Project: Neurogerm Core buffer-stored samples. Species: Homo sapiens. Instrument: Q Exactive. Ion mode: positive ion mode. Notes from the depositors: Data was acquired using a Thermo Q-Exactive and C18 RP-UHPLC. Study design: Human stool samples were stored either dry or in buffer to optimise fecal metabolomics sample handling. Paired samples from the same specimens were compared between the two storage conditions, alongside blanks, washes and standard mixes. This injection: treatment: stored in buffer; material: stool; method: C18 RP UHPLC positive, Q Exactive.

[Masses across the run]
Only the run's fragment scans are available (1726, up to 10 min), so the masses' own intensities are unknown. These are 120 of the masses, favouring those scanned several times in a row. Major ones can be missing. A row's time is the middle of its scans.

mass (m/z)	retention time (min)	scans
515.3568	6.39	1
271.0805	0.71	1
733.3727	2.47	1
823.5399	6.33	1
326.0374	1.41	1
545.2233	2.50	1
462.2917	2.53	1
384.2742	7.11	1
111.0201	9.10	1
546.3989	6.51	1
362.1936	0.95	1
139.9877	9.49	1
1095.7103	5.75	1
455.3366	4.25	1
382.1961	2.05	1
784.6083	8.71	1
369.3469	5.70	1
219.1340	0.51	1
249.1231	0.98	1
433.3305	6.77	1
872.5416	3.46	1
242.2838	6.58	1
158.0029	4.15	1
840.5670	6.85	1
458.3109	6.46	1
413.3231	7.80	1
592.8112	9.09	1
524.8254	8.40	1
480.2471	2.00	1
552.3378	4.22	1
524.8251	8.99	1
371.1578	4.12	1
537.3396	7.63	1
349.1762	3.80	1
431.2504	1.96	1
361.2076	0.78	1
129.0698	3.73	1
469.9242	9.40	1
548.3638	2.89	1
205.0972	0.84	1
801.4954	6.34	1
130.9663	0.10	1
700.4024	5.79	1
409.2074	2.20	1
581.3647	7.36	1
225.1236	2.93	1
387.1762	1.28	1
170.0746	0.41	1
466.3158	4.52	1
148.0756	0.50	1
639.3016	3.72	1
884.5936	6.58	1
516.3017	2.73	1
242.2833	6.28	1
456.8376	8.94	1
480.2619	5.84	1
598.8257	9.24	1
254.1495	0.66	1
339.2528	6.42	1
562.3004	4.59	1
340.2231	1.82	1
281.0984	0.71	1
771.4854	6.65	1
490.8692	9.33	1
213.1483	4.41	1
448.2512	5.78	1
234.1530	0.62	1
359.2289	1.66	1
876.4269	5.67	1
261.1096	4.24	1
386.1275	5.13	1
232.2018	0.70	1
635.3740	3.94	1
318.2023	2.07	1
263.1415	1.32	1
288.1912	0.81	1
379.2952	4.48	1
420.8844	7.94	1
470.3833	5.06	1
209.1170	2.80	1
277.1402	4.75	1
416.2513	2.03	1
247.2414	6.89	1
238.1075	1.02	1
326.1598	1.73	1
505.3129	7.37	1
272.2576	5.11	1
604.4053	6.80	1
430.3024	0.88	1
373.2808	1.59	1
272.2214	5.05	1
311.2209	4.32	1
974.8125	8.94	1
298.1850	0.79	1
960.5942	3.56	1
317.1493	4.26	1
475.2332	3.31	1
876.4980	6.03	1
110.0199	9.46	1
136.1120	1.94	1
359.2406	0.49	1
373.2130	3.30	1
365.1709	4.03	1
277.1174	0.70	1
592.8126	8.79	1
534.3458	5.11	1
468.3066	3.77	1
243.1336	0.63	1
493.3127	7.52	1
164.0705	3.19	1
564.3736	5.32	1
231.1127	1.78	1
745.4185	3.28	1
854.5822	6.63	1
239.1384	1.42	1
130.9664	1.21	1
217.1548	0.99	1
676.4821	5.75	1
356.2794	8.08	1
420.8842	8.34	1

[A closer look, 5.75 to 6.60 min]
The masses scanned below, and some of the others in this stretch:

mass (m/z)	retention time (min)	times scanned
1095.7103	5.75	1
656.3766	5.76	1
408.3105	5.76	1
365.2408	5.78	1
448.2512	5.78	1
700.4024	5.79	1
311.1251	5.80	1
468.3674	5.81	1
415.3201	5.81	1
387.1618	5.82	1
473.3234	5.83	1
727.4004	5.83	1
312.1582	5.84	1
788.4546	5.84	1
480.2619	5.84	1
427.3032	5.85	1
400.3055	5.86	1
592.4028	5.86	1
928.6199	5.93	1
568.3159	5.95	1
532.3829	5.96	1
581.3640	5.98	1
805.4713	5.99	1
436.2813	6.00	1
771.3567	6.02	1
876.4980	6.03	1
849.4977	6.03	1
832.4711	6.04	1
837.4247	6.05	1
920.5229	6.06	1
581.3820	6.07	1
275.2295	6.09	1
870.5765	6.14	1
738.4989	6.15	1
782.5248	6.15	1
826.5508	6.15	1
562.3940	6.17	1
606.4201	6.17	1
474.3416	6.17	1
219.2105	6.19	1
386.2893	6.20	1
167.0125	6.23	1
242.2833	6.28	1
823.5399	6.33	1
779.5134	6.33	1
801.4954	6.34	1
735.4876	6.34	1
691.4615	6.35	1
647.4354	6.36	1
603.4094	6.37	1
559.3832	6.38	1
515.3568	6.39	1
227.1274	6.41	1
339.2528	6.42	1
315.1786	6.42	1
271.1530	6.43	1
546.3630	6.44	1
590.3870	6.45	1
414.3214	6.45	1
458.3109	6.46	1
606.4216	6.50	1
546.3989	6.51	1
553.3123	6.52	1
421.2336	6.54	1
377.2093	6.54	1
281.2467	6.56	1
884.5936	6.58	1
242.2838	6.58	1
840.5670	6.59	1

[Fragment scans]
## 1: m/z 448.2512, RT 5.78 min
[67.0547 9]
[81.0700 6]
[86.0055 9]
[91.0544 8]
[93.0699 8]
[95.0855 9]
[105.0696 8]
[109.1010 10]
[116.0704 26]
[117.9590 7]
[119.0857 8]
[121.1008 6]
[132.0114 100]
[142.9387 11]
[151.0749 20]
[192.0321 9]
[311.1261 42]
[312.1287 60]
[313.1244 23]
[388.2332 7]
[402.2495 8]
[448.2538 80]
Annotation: Low-mass fragments fit 121.1008 C9H13+, 119.0857 C9H11+, 116.0704 C5H10NO2+, 109.1010 C8H13+, 105.0696 C8H9+, 95.0855 C7H11+, 93.0699 C7H9+, 91.0544 C7H7+, 81.0700 C6H9+, 67.0547 C5H7+. Formula: undetermined. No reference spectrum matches.

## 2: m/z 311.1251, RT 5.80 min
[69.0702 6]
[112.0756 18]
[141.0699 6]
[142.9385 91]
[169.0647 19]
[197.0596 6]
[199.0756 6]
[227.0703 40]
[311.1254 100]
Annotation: Low-mass fragments fit 141.0699 C11H9+, 112.0756 C6H10NO+, 69.0702 C5H9+. Formula: undetermined. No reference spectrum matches.

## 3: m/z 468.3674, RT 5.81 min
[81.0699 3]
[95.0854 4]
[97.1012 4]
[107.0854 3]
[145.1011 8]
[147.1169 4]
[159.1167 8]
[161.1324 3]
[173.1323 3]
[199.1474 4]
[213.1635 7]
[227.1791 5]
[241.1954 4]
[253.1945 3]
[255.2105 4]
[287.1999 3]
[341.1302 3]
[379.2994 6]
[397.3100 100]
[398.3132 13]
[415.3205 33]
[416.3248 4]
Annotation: Neutral formula C27H46O5 ([M+NH4]+); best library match trihydroxycholestanoic acid, SMILES CC(CCCC(C)C1CCC2C3C(O)CC4CC(O)CCC4(C)C3CC(O)C12C)C(=O)O. (Lipids and lipid-like molecules > Steroids and steroid derivatives).
Fragment ions: 415.3205 C27H43O3+ (2 H2O + NH3 lost); 397.3100 C27H41O2+; 379.2994 C27H39O+; 255.2105 C19H27+; 253.1945 C19H25+; 241.1954 C18H25+; 227.1791 C17H23+; 213.1635 C16H21+; 199.1474 C15H19+; 173.1323 C13H17+; 161.1324 C12H17+; 159.1167 C12H15+; 147.1169 C11H15+; 145.1011 C11H13+; 107.0854 C8H11+; 97.1012 C7H13+; 95.0854 C7H11+; 81.0699 C6H9+

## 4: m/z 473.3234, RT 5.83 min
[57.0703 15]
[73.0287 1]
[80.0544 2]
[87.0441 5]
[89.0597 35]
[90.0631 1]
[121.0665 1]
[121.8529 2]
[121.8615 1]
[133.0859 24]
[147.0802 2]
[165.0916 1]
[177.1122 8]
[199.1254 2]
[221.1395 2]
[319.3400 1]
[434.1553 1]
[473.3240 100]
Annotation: Appears at about the same time as scan 3, and together they fit one molecule, C27H46O5, as [M+NH4]+ there and [M+Na]+ here. [M+Na]+ of C27H46O5, probably trihydroxycholestanoic acid, CC(CCCC(C)C1CCC2C3C(O)CC4CC(O)CCC4(C)C3CC(O)C12C)C(=O)O. (p = 0.72). Likely class: Steroids and steroid derivatives. This ion alone may not settle the call.
Fragment ions: 473.3240 C27H46NaO5+ (precursor); 147.0802 C10H11O+; 87.0441 C4H7O2+ from *CC(C)C(=O)O; 73.0287 C3H5O2+; 57.0703 C4H9+

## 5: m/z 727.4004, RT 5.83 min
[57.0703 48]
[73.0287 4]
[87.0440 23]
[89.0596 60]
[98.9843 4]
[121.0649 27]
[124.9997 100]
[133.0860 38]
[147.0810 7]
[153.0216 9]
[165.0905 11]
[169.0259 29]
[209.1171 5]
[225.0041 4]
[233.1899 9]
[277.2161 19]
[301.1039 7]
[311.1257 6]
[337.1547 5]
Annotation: Low-mass fragments fit 133.0860 C6H13O3+, 121.0649 C8H9O+, 89.0596 C4H9O2+, 87.0440 C4H7O2+, 57.0703 C4H9+. Possible markers: 133.0860 (polyethylene glycol unit), 89.0596 (polyethylene glycol unit). Formula: undetermined. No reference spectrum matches.

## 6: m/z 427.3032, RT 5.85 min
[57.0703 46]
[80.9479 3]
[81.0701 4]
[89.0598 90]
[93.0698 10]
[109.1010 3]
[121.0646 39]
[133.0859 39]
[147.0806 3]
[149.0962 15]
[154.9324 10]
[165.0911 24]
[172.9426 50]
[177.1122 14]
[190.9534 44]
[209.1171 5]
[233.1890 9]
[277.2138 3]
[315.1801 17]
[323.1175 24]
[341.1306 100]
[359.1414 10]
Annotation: Low-mass fragments fit 149.0962 C10H13O+, 133.0859 C6H13O3+, 121.0646 C8H9O+, 93.0698 C7H9+, 89.0598 C4H9O2+, 57.0703 C4H9+. Possible markers: 133.0859 (polyethylene glycol unit), 89.0598 (polyethylene glycol unit). Formula: undetermined. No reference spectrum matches.

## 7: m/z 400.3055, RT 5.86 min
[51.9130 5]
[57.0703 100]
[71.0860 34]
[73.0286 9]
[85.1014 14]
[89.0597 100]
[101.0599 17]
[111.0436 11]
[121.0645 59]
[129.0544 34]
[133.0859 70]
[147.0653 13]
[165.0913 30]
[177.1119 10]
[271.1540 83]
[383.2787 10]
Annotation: Tentatively Triton X-45(n=4), CC(C)(C)CC(C)(C)c1ccc(OCCOCCOCCOCCO)cc1 (C22H38O5, [M+NH4]+). (p = 0.70). Likely class: Benzene and substituted derivatives.
Structure candidates for C22H38O5 [M+NH4]+, most likely first: Triton X-45(n=4), CC(C)(C)CC(C)(C)c1ccc(OCCOCCOCCOCCO)cc1 (0.70); something else (0.30)
Fragment ions: 383.2787 C22H39O5+ (NH3 lost); 271.1540 C14H23O5+; 165.0913 C10H13O2+; 147.0653 C6H11O4+; 129.0544 C6H9O3+; 121.0645 C8H9O+; 111.0436 C6H7O2+; 101.0599 C5H9O2+; 85.1014 C6H13+; 73.0286 C3H5O2+; 71.0860 C5H11+; 57.0703 C4H9+

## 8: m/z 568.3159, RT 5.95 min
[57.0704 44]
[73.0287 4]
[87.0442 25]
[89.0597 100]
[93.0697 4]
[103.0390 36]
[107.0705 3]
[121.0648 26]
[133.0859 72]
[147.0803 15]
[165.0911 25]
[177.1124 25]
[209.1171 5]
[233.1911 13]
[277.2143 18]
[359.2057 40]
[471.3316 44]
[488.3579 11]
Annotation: [M+NH4]+ of C26H46O10S, probably CC(C)(C)CC(C)(C)c1ccc(OCCOCCOCCOCCOCCOCCOS(=O)(=O)O)cc1. (p = 0.70). Likely class: Benzene and substituted derivatives.
Structure candidates for C26H46O10S [M+NH4]+, most likely first: CC(C)(C)CC(C)(C)c1ccc(OCCOCCOCCOCCOCCOCCOS(=O)(=O)O)cc1 (0.70); something else (0.30)
Fragment ions: 488.3579 C26H50NO7+ (SO3 lost); 471.3316 C26H47O7+ from *OCCOCCOCCOCCOCCOCCOc1ccc(C(C)(C)CC(C)(C)C)cc1; 359.2057 C18H31O7+; 209.1171 C12H17O3+; 177.1124 C8H17O4+; 165.0911 C10H13O2+; 147.0803 C10H11O+; 133.0859 C6H13O3+; 121.0648 C8H9O+; 103.0390 C4H7O3+; 93.0697 C7H9+; 89.0597 C4H9O2+; 87.0442 C4H7O2+; 73.0287 C3H5O2+; 57.0704 C4H9+ from *C(C)(C)C

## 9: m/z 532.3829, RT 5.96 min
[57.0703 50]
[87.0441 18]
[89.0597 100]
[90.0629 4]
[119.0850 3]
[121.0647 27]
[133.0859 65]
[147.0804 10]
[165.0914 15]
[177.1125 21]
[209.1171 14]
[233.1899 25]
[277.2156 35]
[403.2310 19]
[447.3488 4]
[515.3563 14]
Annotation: [M+NH4]+ of C28H50O8, probably CC(C)(C)CC(C)(C)c1ccc(OCCOCCOCCOCCOCCOCCOCCO)cc1. (p = 0.78). Likely class: Benzene and substituted derivatives.
Structure candidates for C28H50O8 [M+NH4]+, most likely first: CC(C)(C)CC(C)(C)c1ccc(OCCOCCOCCOCCOCCOCCOCCO)cc1 (0.78); something else (0.22)
Fragment ions: 515.3563 C28H51O8+ (NH3 lost); 403.2310 C20H35O8+ from *c1ccc(OCCOCCOCCOCCOCCOCCOCCO)cc1; 277.2156 C18H29O2+ from *CCOCCOc1ccc(C(C)(C)CC(C)(C)C)cc1; 233.1899 C16H25O+ from *CCOc1ccc(C(C)(C)CC(C)(C)C)cc1; 209.1171 C12H17O3+; 165.0914 C10H13O2+; 147.0804 C10H11O+; 121.0647 C8H9O+; 87.0441 C4H7O2+; 57.0703 C4H9+ from *C(C)(C)C

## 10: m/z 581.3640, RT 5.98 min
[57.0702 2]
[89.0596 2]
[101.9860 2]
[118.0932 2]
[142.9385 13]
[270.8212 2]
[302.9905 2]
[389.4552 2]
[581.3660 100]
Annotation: Ion formula C30H54NaO9+; adduct and structure open. This ion alone may not settle the call.

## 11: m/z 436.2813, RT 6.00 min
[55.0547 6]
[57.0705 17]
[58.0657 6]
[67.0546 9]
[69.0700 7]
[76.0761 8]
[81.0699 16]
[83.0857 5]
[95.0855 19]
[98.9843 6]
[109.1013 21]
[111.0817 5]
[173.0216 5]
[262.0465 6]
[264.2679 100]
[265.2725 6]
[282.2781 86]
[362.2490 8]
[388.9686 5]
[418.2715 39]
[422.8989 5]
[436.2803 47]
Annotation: Probably LPE O-16:2, C21H42NO6P, as [M+H]+. (p = 0.73).
Fragment ions: 436.2803 C21H43NO6P+ (precursor); 418.2715 C21H41NO5P+ (H2O lost); 282.2781 C18H36NO+; 264.2679 C18H34N+; 173.0216 C3H10O6P+; 109.1013 C8H13+; 98.9843 H4O4P+; 95.0855 C7H11+; 83.0857 C6H11+; 81.0699 C6H9+; 76.0761 C3H10NO+; 69.0700 C5H9+; 67.0546 C5H7+; 58.0657 C3H8N+; 57.0705 C4H9+; 55.0547 C4H7+

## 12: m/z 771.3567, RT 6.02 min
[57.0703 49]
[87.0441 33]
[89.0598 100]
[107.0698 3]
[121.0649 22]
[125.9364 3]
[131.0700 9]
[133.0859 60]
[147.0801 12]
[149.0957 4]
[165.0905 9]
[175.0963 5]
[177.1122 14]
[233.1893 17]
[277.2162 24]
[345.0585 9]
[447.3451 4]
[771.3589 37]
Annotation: Low-mass fragments fit 133.0859 C6H13O3+, 131.0700 C6H11O3+, 121.0649 C8H9O+, 89.0598 C4H9O2+, 87.0441 C4H7O2+, 57.0703 C4H9+. Possible markers: 133.0859 (polyethylene glycol unit), 89.0598 (polyethylene glycol unit). Formula: undetermined. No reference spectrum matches.

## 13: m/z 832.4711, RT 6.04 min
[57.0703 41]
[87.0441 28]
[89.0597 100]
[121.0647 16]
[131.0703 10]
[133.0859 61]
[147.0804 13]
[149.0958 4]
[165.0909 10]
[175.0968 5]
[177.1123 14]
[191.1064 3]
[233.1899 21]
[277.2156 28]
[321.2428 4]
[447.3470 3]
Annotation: Low-mass fragments fit 133.0859 C6H13O3+, 131.0703 C6H11O3+, 121.0647 C8H9O+, 89.0597 C4H9O2+, 87.0441 C4H7O2+, 57.0703 C4H9+. Possible markers: 133.0859 (polyethylene glycol unit), 89.0597 (polyethylene glycol unit). Formula: undetermined. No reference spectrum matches.

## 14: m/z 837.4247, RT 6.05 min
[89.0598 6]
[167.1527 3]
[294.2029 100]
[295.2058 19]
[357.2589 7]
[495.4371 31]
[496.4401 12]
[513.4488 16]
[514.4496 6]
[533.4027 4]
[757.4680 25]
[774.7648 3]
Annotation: Losses from the precursor: SO3 to 757.4680. Low-mass fragments fit 89.0598 C4H9O2+. Formula: undetermined. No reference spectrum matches.

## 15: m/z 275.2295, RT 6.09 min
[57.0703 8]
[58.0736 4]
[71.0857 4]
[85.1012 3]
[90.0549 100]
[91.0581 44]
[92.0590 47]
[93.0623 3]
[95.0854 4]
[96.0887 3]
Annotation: Low-mass fragments fit 57.0703 C4H9+. Formula: undetermined. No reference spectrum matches.

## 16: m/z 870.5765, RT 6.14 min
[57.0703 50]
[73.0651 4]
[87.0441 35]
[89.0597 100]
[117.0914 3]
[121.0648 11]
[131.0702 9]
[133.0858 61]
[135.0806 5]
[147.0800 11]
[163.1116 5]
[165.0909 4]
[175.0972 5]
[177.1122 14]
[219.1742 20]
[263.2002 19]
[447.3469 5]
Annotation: Low-mass fragments fit 133.0858 C6H13O3+, 131.0702 C6H11O3+, 121.0648 C8H9O+, 89.0597 C4H9O2+, 87.0441 C4H7O2+, 57.0703 C4H9+. Possible markers: 133.0858 (polyethylene glycol unit), 89.0597 (polyethylene glycol unit). Formula: undetermined. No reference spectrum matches.

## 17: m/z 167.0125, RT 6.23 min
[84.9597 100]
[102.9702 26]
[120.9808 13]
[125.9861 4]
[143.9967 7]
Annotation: Likely inorganic or metal-containing ion. (p = 0.80)

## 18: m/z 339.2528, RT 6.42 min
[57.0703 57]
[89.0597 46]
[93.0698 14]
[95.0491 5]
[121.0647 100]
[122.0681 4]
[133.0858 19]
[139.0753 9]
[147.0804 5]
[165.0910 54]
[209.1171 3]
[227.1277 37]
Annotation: Ion formula C20H35O4+; adduct and structure open. (p = 1.00).
Fragment ions: 227.1277 C12H19O4+; 165.0910 C10H13O2+; 147.0804 C10H11O+; 139.0753 C8H11O2+; 121.0647 C8H9O+; 95.0491 C6H7O+; 93.0698 C7H9+; 57.0703 C4H9+

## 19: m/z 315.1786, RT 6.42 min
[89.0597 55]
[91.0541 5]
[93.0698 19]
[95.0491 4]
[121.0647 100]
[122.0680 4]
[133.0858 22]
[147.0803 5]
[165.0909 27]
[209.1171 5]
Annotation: Ion formula C16H27O6+; adduct and structure open. (p = 1.00). Likely class: Phenol ethers. Possibly formed in the source.
Fragment ions: 209.1171 C12H17O3+; 165.0909 C10H13O2+; 147.0803 C10H11O+; 133.0858 C6H13O3+; 121.0647 C8H9O+; 95.0491 C6H7O+; 93.0698 C7H9+; 91.0541 C7H7+; 89.0597 C4H9O2+

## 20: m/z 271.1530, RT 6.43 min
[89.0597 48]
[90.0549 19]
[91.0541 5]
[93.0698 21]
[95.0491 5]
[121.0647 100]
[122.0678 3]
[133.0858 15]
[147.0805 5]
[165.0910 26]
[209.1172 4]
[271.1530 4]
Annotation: Ion formula C14H23O5+; adduct and structure open. (p = 1.00). Likely class: Phenol ethers. Possibly formed in the source.
Fragment ions: 271.1530 C14H23O5+ (precursor); 165.0910 C10H13O2+; 147.0805 C10H11O+; 133.0858 C6H13O3+; 121.0647 C8H9O+; 95.0491 C6H7O+; 93.0698 C7H9+; 91.0541 C7H7+; 89.0597 C4H9O2+

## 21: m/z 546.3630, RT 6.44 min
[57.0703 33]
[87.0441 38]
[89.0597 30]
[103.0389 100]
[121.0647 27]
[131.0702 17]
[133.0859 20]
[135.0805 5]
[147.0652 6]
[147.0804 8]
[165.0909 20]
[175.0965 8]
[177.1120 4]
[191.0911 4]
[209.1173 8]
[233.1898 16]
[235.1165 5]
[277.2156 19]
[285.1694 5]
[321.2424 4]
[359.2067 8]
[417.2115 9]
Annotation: Likely formula C28H48O9 ([M+NH4]+, ion C28H52NO9+). (p = 0.98). Likely class: Benzene and substituted derivatives.
Structure candidates for C28H48O9 [M+NH4]+, most likely first: CC(C)(C)CC(C)(C)c1ccc(OCCOCCOCCOCCOCCOCCOCC(=O)O)cc1 (in silico) (0.22); CCCCCCCCc1ccc(OCCOCCOCCOCCOCCOCCOCC(=O)O)cc1 (0.06); something else (0.72)
Fragment ions: 417.2115 C20H33O9+; 359.2067 C18H31O7+; 321.2424 C20H33O3+; 285.1694 C15H25O5+; 277.2156 C18H29O2+; 233.1898 C16H25O+; 209.1173 C12H17O3+; 177.1120 C8H17O4+; 175.0965 C8H15O4+; 165.0909 C10H13O2+; 147.0804 C10H11O+; 147.0652 C6H11O4+; 135.0805 C9H11O+; 133.0859 C6H13O3+; 131.0702 C6H11O3+; 121.0647 C8H9O+; 103.0389 C4H7O3+; 89.0597 C4H9O2+; 87.0441 C4H7O2+; 57.0703 C4H9+

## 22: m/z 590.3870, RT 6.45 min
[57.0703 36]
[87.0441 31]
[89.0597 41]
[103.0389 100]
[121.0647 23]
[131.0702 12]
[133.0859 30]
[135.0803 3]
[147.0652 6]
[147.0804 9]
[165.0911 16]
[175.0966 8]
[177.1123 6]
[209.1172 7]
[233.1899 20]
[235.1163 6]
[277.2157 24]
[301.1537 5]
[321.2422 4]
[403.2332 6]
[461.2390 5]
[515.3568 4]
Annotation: Likely formula C30H52O10 ([M+NH4]+, ion C30H56NO10+). (p = 0.97). Likely class: Benzene and substituted derivatives.
Structure candidates for C30H52O10 [M+NH4]+, most likely first: CC(C)(C)CC(C)(C)c1ccc(OCCOCCOCCOCCOCCOCCOCCOCC(=O)O)cc1 (in silico) (0.18); CCCCCCCCc1ccc(OCCOCCOCCOCCOCCOCCOCCOCC(=O)O)cc1 (0.07); something else (0.75)
Fragment ions: 461.2390 C22H37O10+; 403.2332 C20H35O8+; 321.2422 C20H33O3+; 277.2157 C18H29O2+; 233.1899 C16H25O+; 209.1172 C12H17O3+; 177.1123 C8H17O4+; 175.0966 C8H15O4+; 165.0911 C10H13O2+; 147.0804 C10H11O+; 147.0652 C6H11O4+; 133.0859 C6H13O3+; 131.0702 C6H11O3+; 121.0647 C8H9O+; 103.0389 C4H7O3+; 89.0597 C4H9O2+; 87.0441 C4H7O2+; 57.0703 C4H9+

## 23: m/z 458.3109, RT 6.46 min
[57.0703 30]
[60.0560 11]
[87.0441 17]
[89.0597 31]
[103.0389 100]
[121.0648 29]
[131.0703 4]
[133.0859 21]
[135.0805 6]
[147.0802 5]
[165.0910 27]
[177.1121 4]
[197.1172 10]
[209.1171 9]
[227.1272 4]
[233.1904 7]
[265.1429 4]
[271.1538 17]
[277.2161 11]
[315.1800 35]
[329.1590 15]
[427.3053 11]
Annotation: Likely formula C24H40O7 ([M+NH4]+, ion C24H44NO7+). (p = 0.96). Likely class: Benzene and substituted derivatives.
Structure candidates for C24H40O7 [M+NH4]+, most likely first: CC(C)(C)CC(C)(C)c1ccc(OCCOCCOCCOCCOCC(=O)O)cc1 (in silico) (0.19); something else (0.81)
Fragment ions: 329.1590 C16H25O7+; 315.1800 C16H27O6+; 277.2161 C18H29O2+; 271.1538 C14H23O5+; 233.1904 C16H25O+; 209.1171 C12H17O3+; 197.1172 C11H17O3+; 165.0910 C10H13O2+; 147.0802 C10H11O+; 135.0805 C9H11O+; 121.0648 C8H9O+; 103.0389 C4H7O3+; 87.0441 C4H7O2+; 57.0703 C4H9+

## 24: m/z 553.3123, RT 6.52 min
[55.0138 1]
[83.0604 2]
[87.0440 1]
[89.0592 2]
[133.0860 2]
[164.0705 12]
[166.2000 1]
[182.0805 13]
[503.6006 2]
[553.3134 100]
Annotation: Low-mass fragments fit 133.0860 C6H13O3+, 89.0592 C4H9O2+, 87.0440 C4H7O2+, 83.0604 C4H7N2+. Possible markers: 89.0592 (polyethylene glycol unit). Formula candidates: C28H45N2O9+ 0.13. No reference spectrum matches.

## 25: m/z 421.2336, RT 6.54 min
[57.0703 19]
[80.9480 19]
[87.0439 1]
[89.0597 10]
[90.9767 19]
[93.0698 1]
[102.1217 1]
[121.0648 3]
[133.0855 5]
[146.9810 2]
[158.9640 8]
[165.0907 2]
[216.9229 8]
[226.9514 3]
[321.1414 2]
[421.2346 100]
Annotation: Best ion formula, uncertain: C18H39NaO7P+. A better scan would help confirm this.

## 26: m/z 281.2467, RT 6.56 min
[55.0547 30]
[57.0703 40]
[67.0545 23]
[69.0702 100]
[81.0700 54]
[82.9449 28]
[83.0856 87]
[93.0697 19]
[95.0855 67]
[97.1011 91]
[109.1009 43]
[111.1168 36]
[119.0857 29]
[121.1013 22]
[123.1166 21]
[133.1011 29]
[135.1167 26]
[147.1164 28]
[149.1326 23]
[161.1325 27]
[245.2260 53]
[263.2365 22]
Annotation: Ion formula C18H33O2+; adduct and structure open. (p = 1.00). Likely class: Fatty Acyls.
Fragment ions: 263.2365 C18H31O+ (H2O lost); 245.2260 C18H29+ (2 H2O lost); 149.1326 C11H17+; 147.1164 C11H15+; 135.1167 C10H15+; 133.1011 C10H13+; 123.1166 C9H15+; 121.1013 C9H13+; 119.0857 C9H11+; 111.1168 C8H15+; 109.1009 C8H13+; 97.1011 C7H13+; 95.0855 C7H11+; 93.0697 C7H9+; 83.0856 C6H11+; 81.0700 C6H9+; 69.0702 C5H9+; 67.0545 C5H7+; 57.0703 C4H9+; 55.0547 C4H7+

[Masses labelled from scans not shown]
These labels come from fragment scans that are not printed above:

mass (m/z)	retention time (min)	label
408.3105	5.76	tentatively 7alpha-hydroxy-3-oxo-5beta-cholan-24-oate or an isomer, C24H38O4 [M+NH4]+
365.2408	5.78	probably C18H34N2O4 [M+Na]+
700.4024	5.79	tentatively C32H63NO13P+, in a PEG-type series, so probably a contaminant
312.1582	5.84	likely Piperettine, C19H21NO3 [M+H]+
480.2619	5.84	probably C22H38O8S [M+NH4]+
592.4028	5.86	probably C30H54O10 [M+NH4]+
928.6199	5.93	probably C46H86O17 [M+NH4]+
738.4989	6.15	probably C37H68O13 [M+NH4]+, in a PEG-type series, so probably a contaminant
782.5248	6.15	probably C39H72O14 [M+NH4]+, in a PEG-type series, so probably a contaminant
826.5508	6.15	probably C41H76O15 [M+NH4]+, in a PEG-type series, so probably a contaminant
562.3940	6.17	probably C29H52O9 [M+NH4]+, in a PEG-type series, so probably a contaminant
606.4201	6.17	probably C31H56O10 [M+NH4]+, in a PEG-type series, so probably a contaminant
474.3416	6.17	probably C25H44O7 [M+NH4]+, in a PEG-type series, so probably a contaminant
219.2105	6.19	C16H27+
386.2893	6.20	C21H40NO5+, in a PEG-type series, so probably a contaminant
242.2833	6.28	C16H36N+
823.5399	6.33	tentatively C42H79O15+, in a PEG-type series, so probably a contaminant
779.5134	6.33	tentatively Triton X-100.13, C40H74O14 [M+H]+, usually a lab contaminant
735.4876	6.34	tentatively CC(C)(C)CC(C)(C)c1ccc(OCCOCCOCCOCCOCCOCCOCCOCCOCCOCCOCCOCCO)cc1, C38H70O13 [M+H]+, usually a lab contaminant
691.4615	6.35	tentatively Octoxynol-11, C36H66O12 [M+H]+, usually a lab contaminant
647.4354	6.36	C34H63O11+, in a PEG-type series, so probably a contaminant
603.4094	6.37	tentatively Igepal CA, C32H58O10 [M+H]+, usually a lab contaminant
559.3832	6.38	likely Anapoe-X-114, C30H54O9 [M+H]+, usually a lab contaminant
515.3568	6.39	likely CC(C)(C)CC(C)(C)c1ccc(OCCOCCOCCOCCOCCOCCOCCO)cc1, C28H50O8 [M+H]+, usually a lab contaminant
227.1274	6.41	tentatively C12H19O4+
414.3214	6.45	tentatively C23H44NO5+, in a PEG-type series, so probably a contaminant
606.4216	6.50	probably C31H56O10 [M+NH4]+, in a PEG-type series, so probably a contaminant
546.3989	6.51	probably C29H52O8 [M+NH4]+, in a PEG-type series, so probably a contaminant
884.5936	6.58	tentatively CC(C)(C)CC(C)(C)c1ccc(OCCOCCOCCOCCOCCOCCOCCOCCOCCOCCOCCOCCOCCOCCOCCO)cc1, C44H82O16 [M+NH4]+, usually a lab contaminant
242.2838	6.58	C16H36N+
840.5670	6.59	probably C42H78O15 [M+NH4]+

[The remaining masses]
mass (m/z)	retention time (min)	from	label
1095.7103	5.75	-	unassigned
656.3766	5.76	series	probably an ethoxylated polymer, one of a series 44.026 Da apart in neutral mass
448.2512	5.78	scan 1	unassigned
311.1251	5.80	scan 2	unassigned
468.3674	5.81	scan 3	putatively trihydroxycholestanoic acid, C27H46O5 [M+NH4]+
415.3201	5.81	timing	probably [M+H-2H2O]+ of the molecule that gives 468.3674 (putatively trihydroxycholestanoic acid)
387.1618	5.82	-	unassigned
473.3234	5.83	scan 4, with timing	probably [M+Na]+ of the molecule that gives 468.3674 (putatively trihydroxycholestanoic acid)
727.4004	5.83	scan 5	unassigned
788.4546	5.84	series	probably an ethoxylated polymer, one of a series 44.026 Da apart in neutral mass
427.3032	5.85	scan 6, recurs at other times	unassigned (perhaps background, or a peak's tail)
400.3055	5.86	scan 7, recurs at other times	tentatively Triton X-45(n=4), C22H38O5 [M+NH4]+, usually a lab contaminant (perhaps background, or a peak's tail)
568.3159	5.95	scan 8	likely CC(C)(C)CC(C)(C)c1ccc(OCCOCCOCCOCCOCCOCCOS(=O)(=O)O)cc1, C26H46O10S [M+NH4]+, usually a lab contaminant
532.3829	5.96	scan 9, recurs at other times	likely CC(C)(C)CC(C)(C)c1ccc(OCCOCCOCCOCCOCCOCCOCCO)cc1, C28H50O8 [M+NH4]+, usually a lab contaminant (perhaps background, or a peak's tail)
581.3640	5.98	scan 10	probably C30H54NaO9+
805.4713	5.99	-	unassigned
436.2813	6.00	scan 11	likely LPE O-16:2, C21H42NO6P [M+H]+
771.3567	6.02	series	probably an ethoxylated polymer, one of a series 44.026 Da apart in neutral mass
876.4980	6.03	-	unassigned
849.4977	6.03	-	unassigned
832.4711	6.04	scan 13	unassigned
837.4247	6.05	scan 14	unassigned
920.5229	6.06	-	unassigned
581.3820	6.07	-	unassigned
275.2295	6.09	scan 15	unassigned
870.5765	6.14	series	probably an ethoxylated polymer, one of a series 44.026 Da apart in neutral mass
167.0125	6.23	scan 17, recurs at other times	probably an inorganic or metal-containing ion (perhaps background, or a peak's tail)
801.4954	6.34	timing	probably [M+Na]+ of the molecule that gives 779.5134 (tentatively Triton X-100.13), usually a lab contaminant
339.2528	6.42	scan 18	C20H35O4+
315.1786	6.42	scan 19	C16H27O6+
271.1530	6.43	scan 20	C14H23O5+
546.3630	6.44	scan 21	probably C28H48O9 [M+NH4]+
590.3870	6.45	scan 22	probably C30H52O10 [M+NH4]+
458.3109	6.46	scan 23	probably C24H40O7 [M+NH4]+
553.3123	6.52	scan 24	unassigned
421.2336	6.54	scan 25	tentatively C18H39NaO7P+
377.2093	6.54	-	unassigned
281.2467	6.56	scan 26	C18H33O2+

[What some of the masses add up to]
- At 5.81 min, 3 masses probably come from one molecule, putatively trihydroxycholestanoic acid (C27H46O5): 468.3674 [M+NH4]+, 473.3234 [M+Na]+ and 415.3201 [M+H-2H2O]+.
- At 6.33 min, 2 masses probably come from one molecule, tentatively Triton X-100.13 (C40H74O14), usually a lab contaminant: 779.5134 [M+H]+ and 801.4954 [M+Na]+.